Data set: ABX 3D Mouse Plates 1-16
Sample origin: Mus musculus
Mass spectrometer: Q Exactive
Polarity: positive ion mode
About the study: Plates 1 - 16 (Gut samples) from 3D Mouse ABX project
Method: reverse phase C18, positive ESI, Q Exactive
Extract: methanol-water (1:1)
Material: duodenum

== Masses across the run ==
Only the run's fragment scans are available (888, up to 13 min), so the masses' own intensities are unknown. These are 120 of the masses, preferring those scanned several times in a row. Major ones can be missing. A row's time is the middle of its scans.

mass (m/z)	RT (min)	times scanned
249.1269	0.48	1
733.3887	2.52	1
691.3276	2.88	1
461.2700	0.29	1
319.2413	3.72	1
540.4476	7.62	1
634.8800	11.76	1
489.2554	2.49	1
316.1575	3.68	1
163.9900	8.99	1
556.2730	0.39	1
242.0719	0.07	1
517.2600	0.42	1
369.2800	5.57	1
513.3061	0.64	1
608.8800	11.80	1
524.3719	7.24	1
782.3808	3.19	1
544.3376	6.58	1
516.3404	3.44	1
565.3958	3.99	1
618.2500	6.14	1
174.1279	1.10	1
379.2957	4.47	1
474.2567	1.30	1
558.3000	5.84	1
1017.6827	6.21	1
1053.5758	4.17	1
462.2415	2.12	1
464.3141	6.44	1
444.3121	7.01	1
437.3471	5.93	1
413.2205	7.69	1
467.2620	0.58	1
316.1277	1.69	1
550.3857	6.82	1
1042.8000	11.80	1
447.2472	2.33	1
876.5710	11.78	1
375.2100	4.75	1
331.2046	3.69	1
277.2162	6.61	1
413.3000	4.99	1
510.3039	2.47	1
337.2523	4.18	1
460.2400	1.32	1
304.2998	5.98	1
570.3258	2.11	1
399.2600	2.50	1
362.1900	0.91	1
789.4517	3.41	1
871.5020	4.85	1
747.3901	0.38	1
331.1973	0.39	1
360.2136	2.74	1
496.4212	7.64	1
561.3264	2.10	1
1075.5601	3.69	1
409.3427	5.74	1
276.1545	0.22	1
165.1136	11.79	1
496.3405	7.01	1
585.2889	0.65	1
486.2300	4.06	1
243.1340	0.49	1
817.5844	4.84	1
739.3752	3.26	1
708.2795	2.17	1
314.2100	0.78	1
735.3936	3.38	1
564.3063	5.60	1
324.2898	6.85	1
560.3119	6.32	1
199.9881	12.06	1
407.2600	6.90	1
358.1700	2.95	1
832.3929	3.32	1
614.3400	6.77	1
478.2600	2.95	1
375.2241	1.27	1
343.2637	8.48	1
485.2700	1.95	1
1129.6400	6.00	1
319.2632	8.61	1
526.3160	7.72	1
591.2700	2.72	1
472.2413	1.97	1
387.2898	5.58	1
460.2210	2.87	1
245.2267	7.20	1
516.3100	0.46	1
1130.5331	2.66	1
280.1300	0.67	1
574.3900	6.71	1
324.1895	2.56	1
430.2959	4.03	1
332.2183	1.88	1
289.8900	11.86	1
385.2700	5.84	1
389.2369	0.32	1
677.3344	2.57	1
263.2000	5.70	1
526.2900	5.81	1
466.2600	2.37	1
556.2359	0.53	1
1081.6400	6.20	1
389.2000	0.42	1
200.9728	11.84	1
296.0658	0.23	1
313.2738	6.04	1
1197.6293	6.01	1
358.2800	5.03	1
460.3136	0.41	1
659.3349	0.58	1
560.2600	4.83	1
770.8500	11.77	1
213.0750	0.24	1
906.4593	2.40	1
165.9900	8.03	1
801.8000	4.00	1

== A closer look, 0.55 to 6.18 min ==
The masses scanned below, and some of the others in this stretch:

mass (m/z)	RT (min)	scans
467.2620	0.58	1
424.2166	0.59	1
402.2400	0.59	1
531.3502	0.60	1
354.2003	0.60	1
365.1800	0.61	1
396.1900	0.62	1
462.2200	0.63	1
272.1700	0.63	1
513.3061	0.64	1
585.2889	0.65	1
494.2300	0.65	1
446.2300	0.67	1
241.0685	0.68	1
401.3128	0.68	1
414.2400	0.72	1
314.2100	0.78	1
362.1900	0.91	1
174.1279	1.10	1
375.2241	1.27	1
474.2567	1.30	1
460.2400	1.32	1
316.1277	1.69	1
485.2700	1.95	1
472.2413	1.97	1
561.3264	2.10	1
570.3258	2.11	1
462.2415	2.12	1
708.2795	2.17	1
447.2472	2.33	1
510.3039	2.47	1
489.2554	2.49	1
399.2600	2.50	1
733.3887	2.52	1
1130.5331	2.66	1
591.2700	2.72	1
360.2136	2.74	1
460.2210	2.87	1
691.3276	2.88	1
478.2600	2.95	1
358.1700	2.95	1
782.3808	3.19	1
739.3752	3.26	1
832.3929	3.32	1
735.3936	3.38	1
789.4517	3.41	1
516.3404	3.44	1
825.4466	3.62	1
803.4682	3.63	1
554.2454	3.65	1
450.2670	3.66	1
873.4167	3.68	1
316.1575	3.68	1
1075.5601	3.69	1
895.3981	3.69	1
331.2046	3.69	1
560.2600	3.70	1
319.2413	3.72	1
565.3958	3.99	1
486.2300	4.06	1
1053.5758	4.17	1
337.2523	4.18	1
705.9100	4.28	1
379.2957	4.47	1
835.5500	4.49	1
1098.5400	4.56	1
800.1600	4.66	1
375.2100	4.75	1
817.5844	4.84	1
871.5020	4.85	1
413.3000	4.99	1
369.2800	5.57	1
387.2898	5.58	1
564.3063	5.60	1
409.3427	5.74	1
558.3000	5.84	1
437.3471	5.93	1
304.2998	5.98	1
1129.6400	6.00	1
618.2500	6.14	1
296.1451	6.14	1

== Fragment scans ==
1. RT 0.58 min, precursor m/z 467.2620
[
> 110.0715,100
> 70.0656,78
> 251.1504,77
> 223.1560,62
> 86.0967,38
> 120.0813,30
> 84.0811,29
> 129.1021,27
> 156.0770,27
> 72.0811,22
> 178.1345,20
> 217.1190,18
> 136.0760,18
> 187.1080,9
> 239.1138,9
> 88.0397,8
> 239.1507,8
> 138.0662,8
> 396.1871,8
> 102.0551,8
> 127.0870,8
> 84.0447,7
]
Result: Likely formula C21H34N6O6 ([M+H]+, ion C21H35N6O6+).
Chance of each structure for C21H34N6O6 [M+H]+: CC(C)CC(N)C(=O)NC(Cc1cnc[nH]1)C(=O)NC(C(=O)N1CCCC1C(=O)O)C(C)O (in silico), p=8%; CCC(C)C(N)C(=O)NC(Cc1cnc[nH]1)C(=O)NC(C(=O)N1CCCC1C(=O)O)C(C)O (in silico), p=4%; something else, p=88%
Peaks: 70.0656: C4H8N+; 72.0811: C4H10N+; 84.0447: C4H6NO+; 84.0811: C5H10N+; 86.0967: C5H12N+; 88.0397: C3H6NO2+; 102.0551: C4H8NO2+; 110.0715: C5H8N3+; 120.0813: C8H10N+; 127.0870: C6H11N2O+; 136.0760: C8H10NO+; 138.0662: C6H8N3O+; 156.0770: C6H10N3O2+; 178.1345: C10H16N3+; 187.1080: C8H15N2O3+; 223.1560: C11H19N4O+; 239.1138: C10H15N4O3+; 239.1507: C11H19N4O2+; 396.1871: C17H26N5O6+ (C4H9N lost)

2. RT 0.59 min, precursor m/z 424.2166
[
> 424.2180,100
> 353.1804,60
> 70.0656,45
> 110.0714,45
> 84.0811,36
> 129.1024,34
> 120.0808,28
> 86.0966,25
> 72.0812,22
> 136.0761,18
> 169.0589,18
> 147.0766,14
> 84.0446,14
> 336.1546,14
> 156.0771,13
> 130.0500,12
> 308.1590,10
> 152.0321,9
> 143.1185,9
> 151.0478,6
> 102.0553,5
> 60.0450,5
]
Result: Likely formula C17H31N5O6 ([M+Na]+, ion C17H31N5NaO6+). Likely class: Polypeptides. This scan alone may not settle the call.
Chance of each structure for C17H31N5O6 [M+Na]+: CCC(C)C(NC(=O)C(C)NC(=O)C(N)CCC(N)=O)C(=O)NC(C)C(=O)O (in silico), p=12%; CC(C)CC(NC(=O)C(C)NC(=O)C(N)CCC(N)=O)C(=O)NC(C)C(=O)O (in silico), p=4%; something else, p=84%
Peaks: 60.0450: C2H6NO+; 70.0656: C4H8N+; 72.0812: C4H10N+; 84.0446: C4H6NO+; 84.0811: C5H10N+; 86.0966: C5H12N+; 102.0553: C4H8NO2+; 110.0714: C5H8N3+; 120.0808: C8H10N+; 130.0500: C5H8NO3+; 136.0761: C8H10NO+; 143.1185: C7H15N2O+; 147.0766: C5H11N2O3+; 151.0478: C5H8N2NaO2+; 152.0321: C5H7NNaO3+; 156.0771: C6H10N3O2+; 169.0589: C5H10N2NaO3+; 308.1590: C13H23N3NaO4+; 353.1804: C14H26N4NaO5+ (C3H5NO lost); 424.2180: C17H31N5NaO6+ precursor

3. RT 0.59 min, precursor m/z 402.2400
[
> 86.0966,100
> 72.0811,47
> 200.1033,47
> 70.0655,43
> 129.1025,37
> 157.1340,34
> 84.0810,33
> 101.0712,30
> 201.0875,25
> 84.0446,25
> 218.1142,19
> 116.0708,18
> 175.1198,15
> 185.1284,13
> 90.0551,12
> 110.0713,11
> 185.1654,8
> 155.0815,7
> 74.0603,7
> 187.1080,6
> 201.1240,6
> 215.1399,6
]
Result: By mass alone: 157.1340 C8H17N2O+, 116.0708 C5H10NO2+, 110.0713 C5H8N3+, 101.0712 C4H9N2O+, 90.0551 C3H8NO2+, 86.0966 C5H12N+, 84.0810 C5H10N+, 84.0446 C4H6NO+, 74.0603 C3H8NO+, 72.0811 C4H10N+, 70.0655 C4H8N+. Possible markers: 86.0966 (leucine or isoleucine immonium), 84.0810 (lysine or pipecolate immonium), 84.0446 (glutamate or glutamine fragment). Candidate ion formulas, none certain: C22H32N3O4+ 0.09. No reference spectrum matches.

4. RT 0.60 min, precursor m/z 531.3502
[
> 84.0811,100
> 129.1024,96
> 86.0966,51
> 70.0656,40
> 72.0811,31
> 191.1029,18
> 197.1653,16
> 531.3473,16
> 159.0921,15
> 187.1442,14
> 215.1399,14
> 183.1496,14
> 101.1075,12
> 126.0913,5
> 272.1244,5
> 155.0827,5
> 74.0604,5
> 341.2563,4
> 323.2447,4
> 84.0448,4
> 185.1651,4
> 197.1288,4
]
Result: Likely formula C24H46N6O7 ([M+H]+, ion C24H47N6O7+). Likely class: Carboxylic acids and derivatives.
Peaks: 70.0656: C4H8N+; 72.0811: C4H10N+; 74.0604: C3H8NO+; 84.0448: C4H6NO+; 84.0811: C5H10N+; 86.0966: C5H12N+; 101.1075: C5H13N2+; 126.0913: C7H12NO+; 155.0827: C7H11N2O2+; 159.0921: C10H11N2+; 183.1496: C10H19N2O+; 185.1651: C10H21N2O+; 187.1442: C9H19N2O2+; 191.1029: C7H15N2O4+; 197.1288: C10H17N2O2+; 197.1653: C11H21N2O+; 215.1399: C10H19N2O3+; 272.1244: C11H18N3O5+; 341.2563: C17H33N4O3+; 531.3473: C24H47N6O7+ precursor

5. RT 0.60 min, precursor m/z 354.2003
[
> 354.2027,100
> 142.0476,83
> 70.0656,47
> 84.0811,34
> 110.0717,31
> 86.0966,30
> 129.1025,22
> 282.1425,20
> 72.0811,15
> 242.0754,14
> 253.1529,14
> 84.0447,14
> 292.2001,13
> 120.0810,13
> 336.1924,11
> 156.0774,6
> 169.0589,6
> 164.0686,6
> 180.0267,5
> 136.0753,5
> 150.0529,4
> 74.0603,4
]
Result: By mass alone: 120.0810 C8H10N+, 86.0966 C5H12N+, 84.0811 C5H10N+, 84.0447 C4H6NO+, 72.0811 C4H10N+, 70.0656 C4H8N+. Possible markers: 120.0810 (phenylalanine immonium), 86.0966 (leucine or isoleucine immonium), 84.0811 (lysine or pipecolate immonium). Candidate ion formulas, none certain: C15H29N3NaO5+ 0.14. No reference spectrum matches.

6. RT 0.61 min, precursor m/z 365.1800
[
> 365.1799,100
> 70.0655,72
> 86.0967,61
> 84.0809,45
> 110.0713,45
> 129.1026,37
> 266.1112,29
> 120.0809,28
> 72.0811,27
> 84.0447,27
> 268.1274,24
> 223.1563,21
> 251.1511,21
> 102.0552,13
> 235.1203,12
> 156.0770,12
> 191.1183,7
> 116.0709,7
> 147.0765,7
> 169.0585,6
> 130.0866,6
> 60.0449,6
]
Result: Likely formula C15H26N4O5 ([M+Na]+, ion C15H26N4NaO5+). Another ion of the same compound would help confirm this.
Peaks: 60.0449: C2H6NO+; 70.0655: C4H8N+; 72.0811: C4H10N+; 84.0447: C4H6NO+; 84.0809: C5H10N+; 86.0967: C5H12N+; 102.0552: C4H8NO2+; 110.0713: C5H8N3+; 116.0709: C5H10NO2+; 120.0809: C8H10N+; 130.0866: C6H12NO2+; 147.0765: C5H11N2O3+; 156.0770: C6H10N3O2+; 169.0585: C5H10N2NaO3+; 191.1183: C11H15N2O+; 223.1563: C11H19N4O+; 251.1511: C12H19N4O2+; 266.1112: C10H17N3NaO4+ (C5H9NO lost); 268.1274: C10H19N3NaO4+ (C5H7NO lost); 365.1799: C15H26N4NaO5+ precursor

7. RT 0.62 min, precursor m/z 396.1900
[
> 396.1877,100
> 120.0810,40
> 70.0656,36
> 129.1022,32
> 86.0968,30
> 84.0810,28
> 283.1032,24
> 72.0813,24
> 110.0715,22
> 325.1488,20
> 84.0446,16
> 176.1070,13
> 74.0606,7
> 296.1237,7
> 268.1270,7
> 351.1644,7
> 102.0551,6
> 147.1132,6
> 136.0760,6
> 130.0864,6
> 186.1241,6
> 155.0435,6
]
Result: Ion formula probably C20H27N3NaO4+. This scan alone may not settle the call.
Peaks: 70.0656: C4H8N+; 72.0813: C4H10N+; 74.0606: C3H8NO+; 84.0446: C4H6NO+; 84.0810: C5H10N+; 86.0968: C5H12N+; 102.0551: C4H8NO2+; 110.0715: C5H8N3+; 120.0810: C8H10N+; 130.0864: C6H12NO2+; 136.0760: C8H10NO+; 147.1132: C6H15N2O2+; 155.0435: C4H8N2NaO3+; 176.1070: C11H14NO+; 186.1241: C8H16N3O2+; 268.1270: C10H19N3NaO4+; 396.1877: C20H27N3NaO4+ precursor

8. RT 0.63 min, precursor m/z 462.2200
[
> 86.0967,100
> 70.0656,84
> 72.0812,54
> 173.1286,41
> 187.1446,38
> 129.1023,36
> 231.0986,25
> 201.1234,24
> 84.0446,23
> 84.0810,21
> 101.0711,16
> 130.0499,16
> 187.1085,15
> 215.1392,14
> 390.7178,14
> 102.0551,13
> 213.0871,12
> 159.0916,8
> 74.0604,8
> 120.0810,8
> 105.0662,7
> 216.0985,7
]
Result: Ion formula probably C18H32N5O9+.
Peaks: 70.0656: C4H8N+; 72.0812: C4H10N+; 74.0604: C3H8NO+; 84.0446: C4H6NO+; 84.0810: C5H10N+; 86.0967: C5H12N+; 101.0711: C4H9N2O+; 102.0551: C4H8NO2+; 105.0662: C3H9N2O2+; 120.0810: C8H10N+; 130.0499: C5H8NO3+; 159.0916: C10H11N2+; 173.1286: C8H17N2O2+; 187.1085: C8H15N2O3+; 187.1446: C9H19N2O2+; 201.1234: C9H17N2O3+; 213.0871: C9H13N2O4+; 215.1392: C10H19N2O3+; 216.0985: C8H14N3O4+; 231.0986: C9H15N2O5+

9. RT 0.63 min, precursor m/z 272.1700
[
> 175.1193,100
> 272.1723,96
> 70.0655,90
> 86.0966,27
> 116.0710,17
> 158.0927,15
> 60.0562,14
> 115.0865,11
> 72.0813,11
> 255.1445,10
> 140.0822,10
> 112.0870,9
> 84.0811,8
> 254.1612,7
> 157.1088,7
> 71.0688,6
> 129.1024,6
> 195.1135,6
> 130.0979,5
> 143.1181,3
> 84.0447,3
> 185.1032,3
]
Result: [M+H]+ of C11H21N5O3; a weak lead is Prolylarginine, N=C(N)NCCCC(NC(=O)C1CCCN1)C(=O)O or something close to it. Likely class: Carboxylic acids and derivatives.
Peaks: 70.0655: C4H8N+; 72.0813: C4H10N+; 84.0811: C5H10N+; 86.0966: C5H12N+; 112.0870: C5H10N3+; 115.0865: C5H11N2O+; 116.0710: C5H10NO2+; 130.0979: C5H12N3O+; 140.0822: C6H10N3O+; 157.1088: C6H13N4O+; 158.0927: C6H12N3O2+; 175.1193: C6H15N4O2+ (C5H7NO lost); 195.1135: C10H15N2O2+ (CH7N3O lost); 254.1612: C11H20N5O2+ (H2O lost); 255.1445: C11H19N4O3+ (NH3 lost); 272.1723: C11H22N5O3+ precursor

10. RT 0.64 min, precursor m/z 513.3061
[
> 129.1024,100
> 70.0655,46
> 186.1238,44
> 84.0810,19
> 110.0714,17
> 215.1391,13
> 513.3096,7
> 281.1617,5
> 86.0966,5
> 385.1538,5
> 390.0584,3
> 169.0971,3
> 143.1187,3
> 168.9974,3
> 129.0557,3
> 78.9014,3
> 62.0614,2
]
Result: By mass alone: 110.0714 C5H8N3+, 86.0966 C5H12N+, 84.0810 C5H10N+, 70.0655 C4H8N+. Possible markers: 110.0714 (histidine immonium), 84.0810 (lysine or pipecolate immonium), 70.0655 (proline immonium). No confident formula. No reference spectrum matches.

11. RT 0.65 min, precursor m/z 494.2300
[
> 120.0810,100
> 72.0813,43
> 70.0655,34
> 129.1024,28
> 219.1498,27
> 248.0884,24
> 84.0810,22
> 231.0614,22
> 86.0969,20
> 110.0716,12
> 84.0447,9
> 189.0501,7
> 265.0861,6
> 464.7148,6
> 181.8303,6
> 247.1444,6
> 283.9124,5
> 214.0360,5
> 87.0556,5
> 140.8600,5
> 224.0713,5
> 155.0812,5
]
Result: By mass alone: 120.0810 C8H10N+, 87.0556 C3H7N2O+, 86.0969 C5H12N+, 84.0810 C5H10N+, 84.0447 C4H6NO+, 72.0813 C4H10N+, 70.0655 C4H8N+. Possible markers: 120.0810 (phenylalanine immonium), 86.0969 (leucine or isoleucine immonium), 84.0810 (lysine or pipecolate immonium). No confident formula. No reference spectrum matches.

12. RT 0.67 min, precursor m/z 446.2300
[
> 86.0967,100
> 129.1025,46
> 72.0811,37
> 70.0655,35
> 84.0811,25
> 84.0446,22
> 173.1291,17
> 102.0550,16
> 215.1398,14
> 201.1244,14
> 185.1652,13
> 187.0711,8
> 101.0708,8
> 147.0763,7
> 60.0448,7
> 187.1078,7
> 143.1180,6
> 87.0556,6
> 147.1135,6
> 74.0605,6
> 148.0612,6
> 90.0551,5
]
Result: By mass alone: 147.0763 C5H11N2O3+, 143.1180 C7H15N2O+, 102.0550 C4H8NO2+, 101.0708 C4H9N2O+, 90.0551 C3H8NO2+, 87.0556 C3H7N2O+, 86.0967 C5H12N+, 84.0811 C5H10N+, 84.0446 C4H6NO+, 74.0605 C3H8NO+, 72.0811 C4H10N+, 70.0655 C4H8N+, 60.0448 C2H6NO+. Possible markers: 86.0967 (leucine or isoleucine immonium), 84.0811 (lysine or pipecolate immonium), 84.0446 (glutamate or glutamine fragment). Candidate ion formulas, none certain: C23H32N3O6+ 0.10. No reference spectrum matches.

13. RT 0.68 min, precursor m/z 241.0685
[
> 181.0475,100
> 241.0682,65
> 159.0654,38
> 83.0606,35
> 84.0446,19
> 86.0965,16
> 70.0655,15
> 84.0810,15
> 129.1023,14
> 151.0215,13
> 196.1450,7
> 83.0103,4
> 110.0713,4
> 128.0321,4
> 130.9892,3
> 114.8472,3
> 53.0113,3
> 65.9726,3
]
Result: Neutral losses: C2H4O2 to 181.0475. By mass alone: 84.0446 C4H6NO+, 83.0606 C4H7N2+, 70.0655 C4H8N+. Possible markers: 84.0446 (glutamate or glutamine fragment), 70.0655 (proline immonium). No confident formula. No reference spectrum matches.

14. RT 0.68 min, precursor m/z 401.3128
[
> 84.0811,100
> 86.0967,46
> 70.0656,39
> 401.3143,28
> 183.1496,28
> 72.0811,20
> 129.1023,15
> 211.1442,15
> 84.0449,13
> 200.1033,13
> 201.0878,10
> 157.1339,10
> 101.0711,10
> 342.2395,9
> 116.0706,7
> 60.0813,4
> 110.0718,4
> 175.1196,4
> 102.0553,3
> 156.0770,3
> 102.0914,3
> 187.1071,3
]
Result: Ion formula probably C20H41N4O4+.
Peaks: 60.0813: C3H10N+; 70.0656: C4H8N+; 72.0811: C4H10N+; 84.0449: C4H6NO+; 84.0811: C5H10N+; 86.0967: C5H12N+; 101.0711: C4H9N2O+; 110.0718: C5H8N3+; 116.0706: C5H10NO2+; 157.1339: C8H17N2O+; 183.1496: C10H19N2O+; 200.1033: C8H14N3O3+; 201.0878: C8H13N2O4+; 211.1442: C11H19N2O2+; 342.2395: C17H32N3O4+ (C3H9N lost); 401.3143: C20H41N4O4+ precursor

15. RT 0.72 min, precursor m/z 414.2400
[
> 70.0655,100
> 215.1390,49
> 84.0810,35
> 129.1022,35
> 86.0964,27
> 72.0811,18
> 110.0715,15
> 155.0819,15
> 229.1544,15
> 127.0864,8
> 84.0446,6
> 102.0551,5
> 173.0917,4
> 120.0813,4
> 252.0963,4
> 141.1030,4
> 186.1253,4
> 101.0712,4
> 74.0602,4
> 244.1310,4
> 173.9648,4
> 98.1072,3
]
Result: By mass alone: 155.0819 C7H11N2O2+, 110.0715 C5H8N3+, 86.0964 C5H12N+, 84.0810 C5H10N+, 84.0446 C4H6NO+, 72.0811 C4H10N+, 70.0655 C4H8N+. Possible markers: 110.0715 (histidine immonium), 86.0964 (leucine or isoleucine immonium), 84.0810 (lysine or pipecolate immonium). Candidate ion formulas, none certain: C23H32N3O4+ 0.17. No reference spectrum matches.

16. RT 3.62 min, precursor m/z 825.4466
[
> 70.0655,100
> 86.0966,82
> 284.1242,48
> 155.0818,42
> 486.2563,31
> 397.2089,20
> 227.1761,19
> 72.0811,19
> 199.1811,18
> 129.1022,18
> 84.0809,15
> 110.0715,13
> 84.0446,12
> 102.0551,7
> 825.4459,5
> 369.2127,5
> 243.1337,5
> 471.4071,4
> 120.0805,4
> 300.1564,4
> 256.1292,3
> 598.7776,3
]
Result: Ion formula probably C41H61N8O10+. This scan alone may not settle the call.
Peaks: 70.0655: C4H8N+; 72.0811: C4H10N+; 84.0446: C4H6NO+; 84.0809: C5H10N+; 86.0966: C5H12N+; 102.0551: C4H8NO2+; 110.0715: C5H8N3+; 155.0818: C7H11N2O2+; 199.1811: C11H23N2O+; 227.1761: C12H23N2O2+; 243.1337: C11H19N2O4+; 284.1242: C12H18N3O5+; 486.2563: C21H36N5O8+; 825.4459: C41H61N8O10+ precursor

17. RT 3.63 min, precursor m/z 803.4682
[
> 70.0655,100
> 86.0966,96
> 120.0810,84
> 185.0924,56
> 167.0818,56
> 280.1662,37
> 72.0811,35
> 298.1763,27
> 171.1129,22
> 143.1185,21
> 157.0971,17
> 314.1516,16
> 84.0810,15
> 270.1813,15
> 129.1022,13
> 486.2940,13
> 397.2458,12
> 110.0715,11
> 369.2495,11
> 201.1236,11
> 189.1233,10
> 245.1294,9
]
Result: Ion formula probably C39H63N8O10+.
Peaks: 70.0655: C4H8N+; 72.0811: C4H10N+; 84.0810: C5H10N+; 86.0966: C5H12N+; 110.0715: C5H8N3+; 120.0810: C8H10N+; 143.1185: C7H15N2O+; 157.0971: C7H13N2O2+; 167.0818: C8H11N2O2+; 171.1129: C8H15N2O2+; 185.0924: C8H13N2O3+; 189.1233: C8H17N2O3+; 201.1236: C9H17N2O3+; 245.1294: C14H17N2O2+; 270.1813: C13H24N3O3+; 280.1662: C14H22N3O3+; 298.1763: C14H24N3O4+; 486.2940: C22H40N5O7+

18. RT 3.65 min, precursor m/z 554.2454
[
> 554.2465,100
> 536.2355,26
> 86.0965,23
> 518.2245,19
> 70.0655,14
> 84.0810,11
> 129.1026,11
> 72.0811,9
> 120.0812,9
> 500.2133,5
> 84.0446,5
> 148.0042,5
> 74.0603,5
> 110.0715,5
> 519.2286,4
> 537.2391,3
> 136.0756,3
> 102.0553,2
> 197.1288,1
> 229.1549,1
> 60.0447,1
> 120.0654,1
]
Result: Neutral losses: H2O to 536.2355, 2 H2O to 518.2245, 3 H2O to 500.2133. By mass alone: 120.0812 C8H10N+, 110.0715 C5H8N3+, 102.0553 C4H8NO2+, 86.0965 C5H12N+, 84.0810 C5H10N+, 84.0446 C4H6NO+, 74.0603 C3H8NO+, 72.0811 C4H10N+, 70.0655 C4H8N+. Possible markers: 120.0812 (phenylalanine immonium), 110.0715 (histidine immonium), 86.0965 (leucine or isoleucine immonium). Candidate ion formulas, none certain: C33H33FN3O4+ 0.09. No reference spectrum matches.

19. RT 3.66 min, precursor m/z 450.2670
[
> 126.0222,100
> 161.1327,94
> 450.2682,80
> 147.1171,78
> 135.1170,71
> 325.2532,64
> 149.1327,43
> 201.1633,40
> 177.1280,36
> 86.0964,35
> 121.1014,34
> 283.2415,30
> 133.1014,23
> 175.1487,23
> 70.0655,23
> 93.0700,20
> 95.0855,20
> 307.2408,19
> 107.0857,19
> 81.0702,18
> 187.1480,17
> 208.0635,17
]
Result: [M+H-2H2O]+ of C25H43NO6S; a weak lead is CC(CC(=O)NCCS(=O)(=O)O)C1CCC2C3C(O)CC4CC(O)CCC4(C)C3CCC12C or something close to it. Likely class: Steroids and steroid derivatives.
Peaks: 70.0655: C4H8N+; 81.0702: C6H9+; 86.0964: C5H12N+; 93.0700: C7H9+; 95.0855: C7H11+; 107.0857: C8H11+; 121.1014: C9H13+; 126.0222: C2H8NO3S+; 133.1014: C10H13+; 135.1170: C10H15+; 147.1171: C11H15+; 149.1327: C11H17+; 161.1327: C12H17+; 175.1487: C13H19+; 177.1280: C12H17O+; 187.1480: C14H19+; 201.1633: C15H21+; 208.0635: C7H14NO4S+; 283.2415: C21H31+; 325.2532: C23H33O+; 450.2682: C25H40NO4S+ precursor

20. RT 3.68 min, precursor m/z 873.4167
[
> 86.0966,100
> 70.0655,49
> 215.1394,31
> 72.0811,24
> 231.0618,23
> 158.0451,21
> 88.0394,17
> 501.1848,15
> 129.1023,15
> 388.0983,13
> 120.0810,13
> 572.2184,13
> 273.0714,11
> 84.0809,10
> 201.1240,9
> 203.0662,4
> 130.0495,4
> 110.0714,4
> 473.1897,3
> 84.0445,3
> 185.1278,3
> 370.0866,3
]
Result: Ion formula probably C42H58N8NaO11+. Another ion of the same compound would help confirm this.
Peaks: 70.0655: C4H8N+; 72.0811: C4H10N+; 84.0809: C5H10N+; 86.0966: C5H12N+; 88.0394: C3H6NO2+; 120.0810: C8H10N+; 158.0451: C6H8NO4+; 201.1240: C9H17N2O3+; 215.1394: C10H19N2O3+

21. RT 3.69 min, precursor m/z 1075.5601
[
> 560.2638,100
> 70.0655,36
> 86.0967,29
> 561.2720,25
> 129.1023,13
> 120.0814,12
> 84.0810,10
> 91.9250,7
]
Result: By mass alone: 120.0814 C8H10N+, 86.0967 C5H12N+, 84.0810 C5H10N+, 70.0655 C4H8N+. Possible markers: 86.0967 (leucine or isoleucine immonium), 70.0655 (proline immonium). No confident formula. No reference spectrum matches.

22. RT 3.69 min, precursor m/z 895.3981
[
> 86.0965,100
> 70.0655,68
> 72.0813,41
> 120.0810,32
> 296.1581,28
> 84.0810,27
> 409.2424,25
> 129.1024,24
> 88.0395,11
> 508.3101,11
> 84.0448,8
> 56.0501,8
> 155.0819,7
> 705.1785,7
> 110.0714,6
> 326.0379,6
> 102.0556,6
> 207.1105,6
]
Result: By mass alone: 155.0819 C7H11N2O2+, 120.0810 C8H10N+, 110.0714 C5H8N3+, 102.0556 C4H8NO2+, 88.0395 C3H6NO2+, 86.0965 C5H12N+, 84.0810 C5H10N+, 84.0448 C4H6NO+, 72.0813 C4H10N+, 70.0655 C4H8N+, 56.0501 C3H6N+. Possible markers: 120.0810 (phenylalanine immonium), 86.0965 (leucine or isoleucine immonium), 84.0810 (lysine or pipecolate immonium). No confident formula. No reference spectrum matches.

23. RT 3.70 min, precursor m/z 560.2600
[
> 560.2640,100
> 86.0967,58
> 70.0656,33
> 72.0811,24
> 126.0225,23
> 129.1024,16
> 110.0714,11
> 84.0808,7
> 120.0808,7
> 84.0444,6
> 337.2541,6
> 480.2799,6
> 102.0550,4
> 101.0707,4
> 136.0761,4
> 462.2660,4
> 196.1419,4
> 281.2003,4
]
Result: By mass alone: 136.0761 C8H10NO+, 120.0808 C8H10N+, 110.0714 C5H8N3+, 102.0550 C4H8NO2+, 101.0707 C4H9N2O+, 86.0967 C5H12N+, 84.0808 C5H10N+, 84.0444 C4H6NO+, 72.0811 C4H10N+, 70.0656 C4H8N+. Possible markers: 110.0714 (histidine immonium), 86.0967 (leucine or isoleucine immonium), 70.0656 (proline immonium). No confident formula. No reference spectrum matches.

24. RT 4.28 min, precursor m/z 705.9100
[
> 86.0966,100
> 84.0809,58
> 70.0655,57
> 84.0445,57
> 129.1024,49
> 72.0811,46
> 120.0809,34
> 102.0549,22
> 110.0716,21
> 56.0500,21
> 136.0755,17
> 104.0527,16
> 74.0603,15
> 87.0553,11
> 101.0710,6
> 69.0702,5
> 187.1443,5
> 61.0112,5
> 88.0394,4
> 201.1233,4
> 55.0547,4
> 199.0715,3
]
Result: By mass alone: 120.0809 C8H10N+, 110.0716 C5H8N3+, 102.0549 C4H8NO2+, 101.0710 C4H9N2O+, 87.0553 C3H7N2O+, 86.0966 C5H12N+, 84.0809 C5H10N+, 84.0445 C4H6NO+, 74.0603 C3H8NO+, 72.0811 C4H10N+, 70.0655 C4H8N+, 69.0702 C5H9+, 56.0500 C3H6N+. Possible markers: 120.0809 (phenylalanine immonium), 110.0716 (histidine immonium), 86.0966 (leucine or isoleucine immonium). No confident formula. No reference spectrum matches.

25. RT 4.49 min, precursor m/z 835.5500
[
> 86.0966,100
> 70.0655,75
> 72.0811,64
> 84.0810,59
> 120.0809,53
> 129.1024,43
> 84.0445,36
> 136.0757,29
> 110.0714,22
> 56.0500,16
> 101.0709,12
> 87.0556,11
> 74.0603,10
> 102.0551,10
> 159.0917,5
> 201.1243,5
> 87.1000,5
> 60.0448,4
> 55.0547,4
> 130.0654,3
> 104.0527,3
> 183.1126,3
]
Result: By mass alone: 159.0917 C10H11N2+, 120.0809 C8H10N+, 110.0714 C5H8N3+, 102.0551 C4H8NO2+, 101.0709 C4H9N2O+, 87.0556 C3H7N2O+, 86.0966 C5H12N+, 84.0810 C5H10N+, 84.0445 C4H6NO+, 74.0603 C3H8NO+, 72.0811 C4H10N+, 70.0655 C4H8N+, 56.0500 C3H6N+. Possible markers: 120.0809 (phenylalanine immonium), 110.0714 (histidine immonium), 86.0966 (leucine or isoleucine immonium). No confident formula. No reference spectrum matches.

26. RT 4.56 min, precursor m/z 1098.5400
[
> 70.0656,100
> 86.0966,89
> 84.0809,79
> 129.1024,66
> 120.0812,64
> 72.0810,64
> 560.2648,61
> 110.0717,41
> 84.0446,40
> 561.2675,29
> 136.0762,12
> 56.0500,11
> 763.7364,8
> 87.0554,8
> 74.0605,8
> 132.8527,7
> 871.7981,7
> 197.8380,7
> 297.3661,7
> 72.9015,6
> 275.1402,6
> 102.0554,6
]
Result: By mass alone: 136.0762 C8H10NO+, 120.0812 C8H10N+, 102.0554 C4H8NO2+, 87.0554 C3H7N2O+, 86.0966 C5H12N+, 84.0809 C5H10N+, 84.0446 C4H6NO+, 74.0605 C3H8NO+, 72.0810 C4H10N+, 70.0656 C4H8N+, 56.0500 C3H6N+. Possible markers: 120.0812 (phenylalanine immonium), 86.0966 (leucine or isoleucine immonium), 84.0809 (lysine or pipecolate immonium). No confident formula. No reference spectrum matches.

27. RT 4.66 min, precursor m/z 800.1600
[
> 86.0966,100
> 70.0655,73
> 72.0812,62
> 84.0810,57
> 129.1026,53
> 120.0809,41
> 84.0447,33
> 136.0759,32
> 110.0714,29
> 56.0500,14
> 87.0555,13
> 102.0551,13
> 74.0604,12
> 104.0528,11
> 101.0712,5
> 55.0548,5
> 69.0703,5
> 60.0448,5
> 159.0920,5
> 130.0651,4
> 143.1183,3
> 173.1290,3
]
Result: By mass alone: 136.0759 C8H10NO+, 120.0809 C8H10N+, 110.0714 C5H8N3+, 102.0551 C4H8NO2+, 101.0712 C4H9N2O+, 87.0555 C3H7N2O+, 86.0966 C5H12N+, 84.0810 C5H10N+, 84.0447 C4H6NO+, 74.0604 C3H8NO+, 72.0812 C4H10N+, 70.0655 C4H8N+, 56.0500 C3H6N+. Possible markers: 136.0759 (tyrosine immonium), 120.0809 (phenylalanine immonium), 110.0714 (histidine immonium). No confident formula. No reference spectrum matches.

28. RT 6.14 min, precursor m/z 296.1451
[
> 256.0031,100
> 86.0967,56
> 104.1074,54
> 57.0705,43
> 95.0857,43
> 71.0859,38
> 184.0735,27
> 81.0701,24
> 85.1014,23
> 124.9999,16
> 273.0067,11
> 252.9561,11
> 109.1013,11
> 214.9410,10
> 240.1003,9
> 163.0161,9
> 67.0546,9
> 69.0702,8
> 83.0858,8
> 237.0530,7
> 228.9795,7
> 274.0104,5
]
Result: By mass alone: 109.1013 C8H13+, 104.1074 C5H14NO+, 95.0857 C7H11+, 86.0967 C5H12N+, 85.1014 C6H13+, 83.0858 C6H11+, 81.0701 C6H9+, 71.0859 C5H11+, 69.0702 C5H9+, 67.0546 C5H7+, 57.0705 C4H9+. Possible markers: 104.1074 (choline). No confident formula. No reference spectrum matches.

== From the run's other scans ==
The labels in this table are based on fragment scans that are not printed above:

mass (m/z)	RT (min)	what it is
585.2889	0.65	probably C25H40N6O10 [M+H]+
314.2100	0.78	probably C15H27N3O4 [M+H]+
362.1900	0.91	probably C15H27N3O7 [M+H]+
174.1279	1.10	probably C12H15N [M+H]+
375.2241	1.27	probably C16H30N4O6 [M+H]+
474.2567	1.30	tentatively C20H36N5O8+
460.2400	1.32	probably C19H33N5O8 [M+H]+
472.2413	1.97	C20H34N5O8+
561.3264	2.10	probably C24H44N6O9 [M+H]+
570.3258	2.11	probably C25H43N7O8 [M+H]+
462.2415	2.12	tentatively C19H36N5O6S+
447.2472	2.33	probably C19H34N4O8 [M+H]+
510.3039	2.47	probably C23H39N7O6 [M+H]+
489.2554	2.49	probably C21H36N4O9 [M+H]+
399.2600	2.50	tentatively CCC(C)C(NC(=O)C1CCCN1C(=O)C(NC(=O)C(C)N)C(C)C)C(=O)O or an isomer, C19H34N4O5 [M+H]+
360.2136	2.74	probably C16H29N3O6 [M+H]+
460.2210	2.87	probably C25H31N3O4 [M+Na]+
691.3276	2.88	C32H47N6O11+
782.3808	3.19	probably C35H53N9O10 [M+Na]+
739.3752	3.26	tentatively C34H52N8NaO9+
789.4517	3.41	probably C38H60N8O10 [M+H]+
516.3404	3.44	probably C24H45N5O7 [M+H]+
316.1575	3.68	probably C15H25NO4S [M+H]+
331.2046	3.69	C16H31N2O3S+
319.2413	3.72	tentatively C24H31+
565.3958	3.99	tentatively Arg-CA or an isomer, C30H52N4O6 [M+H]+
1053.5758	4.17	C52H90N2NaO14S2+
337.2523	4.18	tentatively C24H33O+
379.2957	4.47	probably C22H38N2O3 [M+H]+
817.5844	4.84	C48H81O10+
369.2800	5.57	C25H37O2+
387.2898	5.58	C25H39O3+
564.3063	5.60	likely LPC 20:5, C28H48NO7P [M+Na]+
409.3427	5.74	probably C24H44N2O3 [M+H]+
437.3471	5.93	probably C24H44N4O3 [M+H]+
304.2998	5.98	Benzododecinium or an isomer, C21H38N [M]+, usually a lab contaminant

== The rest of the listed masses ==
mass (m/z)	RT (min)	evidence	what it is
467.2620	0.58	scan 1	probably C21H34N6O6 [M+H]+
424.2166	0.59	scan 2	probably C17H31N5O6 [M+Na]+
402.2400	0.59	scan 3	unassigned
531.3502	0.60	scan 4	probably C24H46N6O7 [M+H]+
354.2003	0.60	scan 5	unassigned
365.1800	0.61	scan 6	probably C15H26N4O5 [M+Na]+
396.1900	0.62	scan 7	tentatively C20H27N3NaO4+
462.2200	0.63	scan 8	tentatively C18H32N5O9+
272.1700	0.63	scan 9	tentatively Prolylarginine or an isomer, C11H21N5O3 [M+H]+
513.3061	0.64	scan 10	unassigned
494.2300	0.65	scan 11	unassigned
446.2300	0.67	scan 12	unassigned
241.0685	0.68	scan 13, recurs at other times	unassigned (perhaps background, or a peak's tail)
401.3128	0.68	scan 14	tentatively C20H41N4O4+
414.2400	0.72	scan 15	unassigned
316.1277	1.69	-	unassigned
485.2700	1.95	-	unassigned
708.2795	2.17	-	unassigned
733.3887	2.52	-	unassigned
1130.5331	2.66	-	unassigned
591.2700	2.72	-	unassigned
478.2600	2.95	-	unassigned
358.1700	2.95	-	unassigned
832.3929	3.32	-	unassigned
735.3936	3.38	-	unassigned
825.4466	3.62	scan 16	tentatively C41H61N8O10+
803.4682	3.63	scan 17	tentatively C39H63N8O10+
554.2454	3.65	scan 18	unassigned
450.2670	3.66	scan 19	tentatively CC(CC(=O)NCCS(=O)(=O)O)C1CCC2C3C(O)CC4CC(O)CCC4(C)C3CCC12C or an isomer, C25H43NO6S [M+H-2H2O]+
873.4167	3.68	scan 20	tentatively C42H58N8NaO11+
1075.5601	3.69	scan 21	unassigned
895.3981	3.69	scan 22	unassigned
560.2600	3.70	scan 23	unassigned
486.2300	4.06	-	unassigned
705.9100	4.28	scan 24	unassigned
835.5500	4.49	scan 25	unassigned
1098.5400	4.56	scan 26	unassigned
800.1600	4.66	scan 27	unassigned
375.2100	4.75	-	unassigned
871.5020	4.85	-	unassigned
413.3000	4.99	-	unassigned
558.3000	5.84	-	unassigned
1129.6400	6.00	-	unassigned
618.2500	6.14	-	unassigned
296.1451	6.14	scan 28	unassigned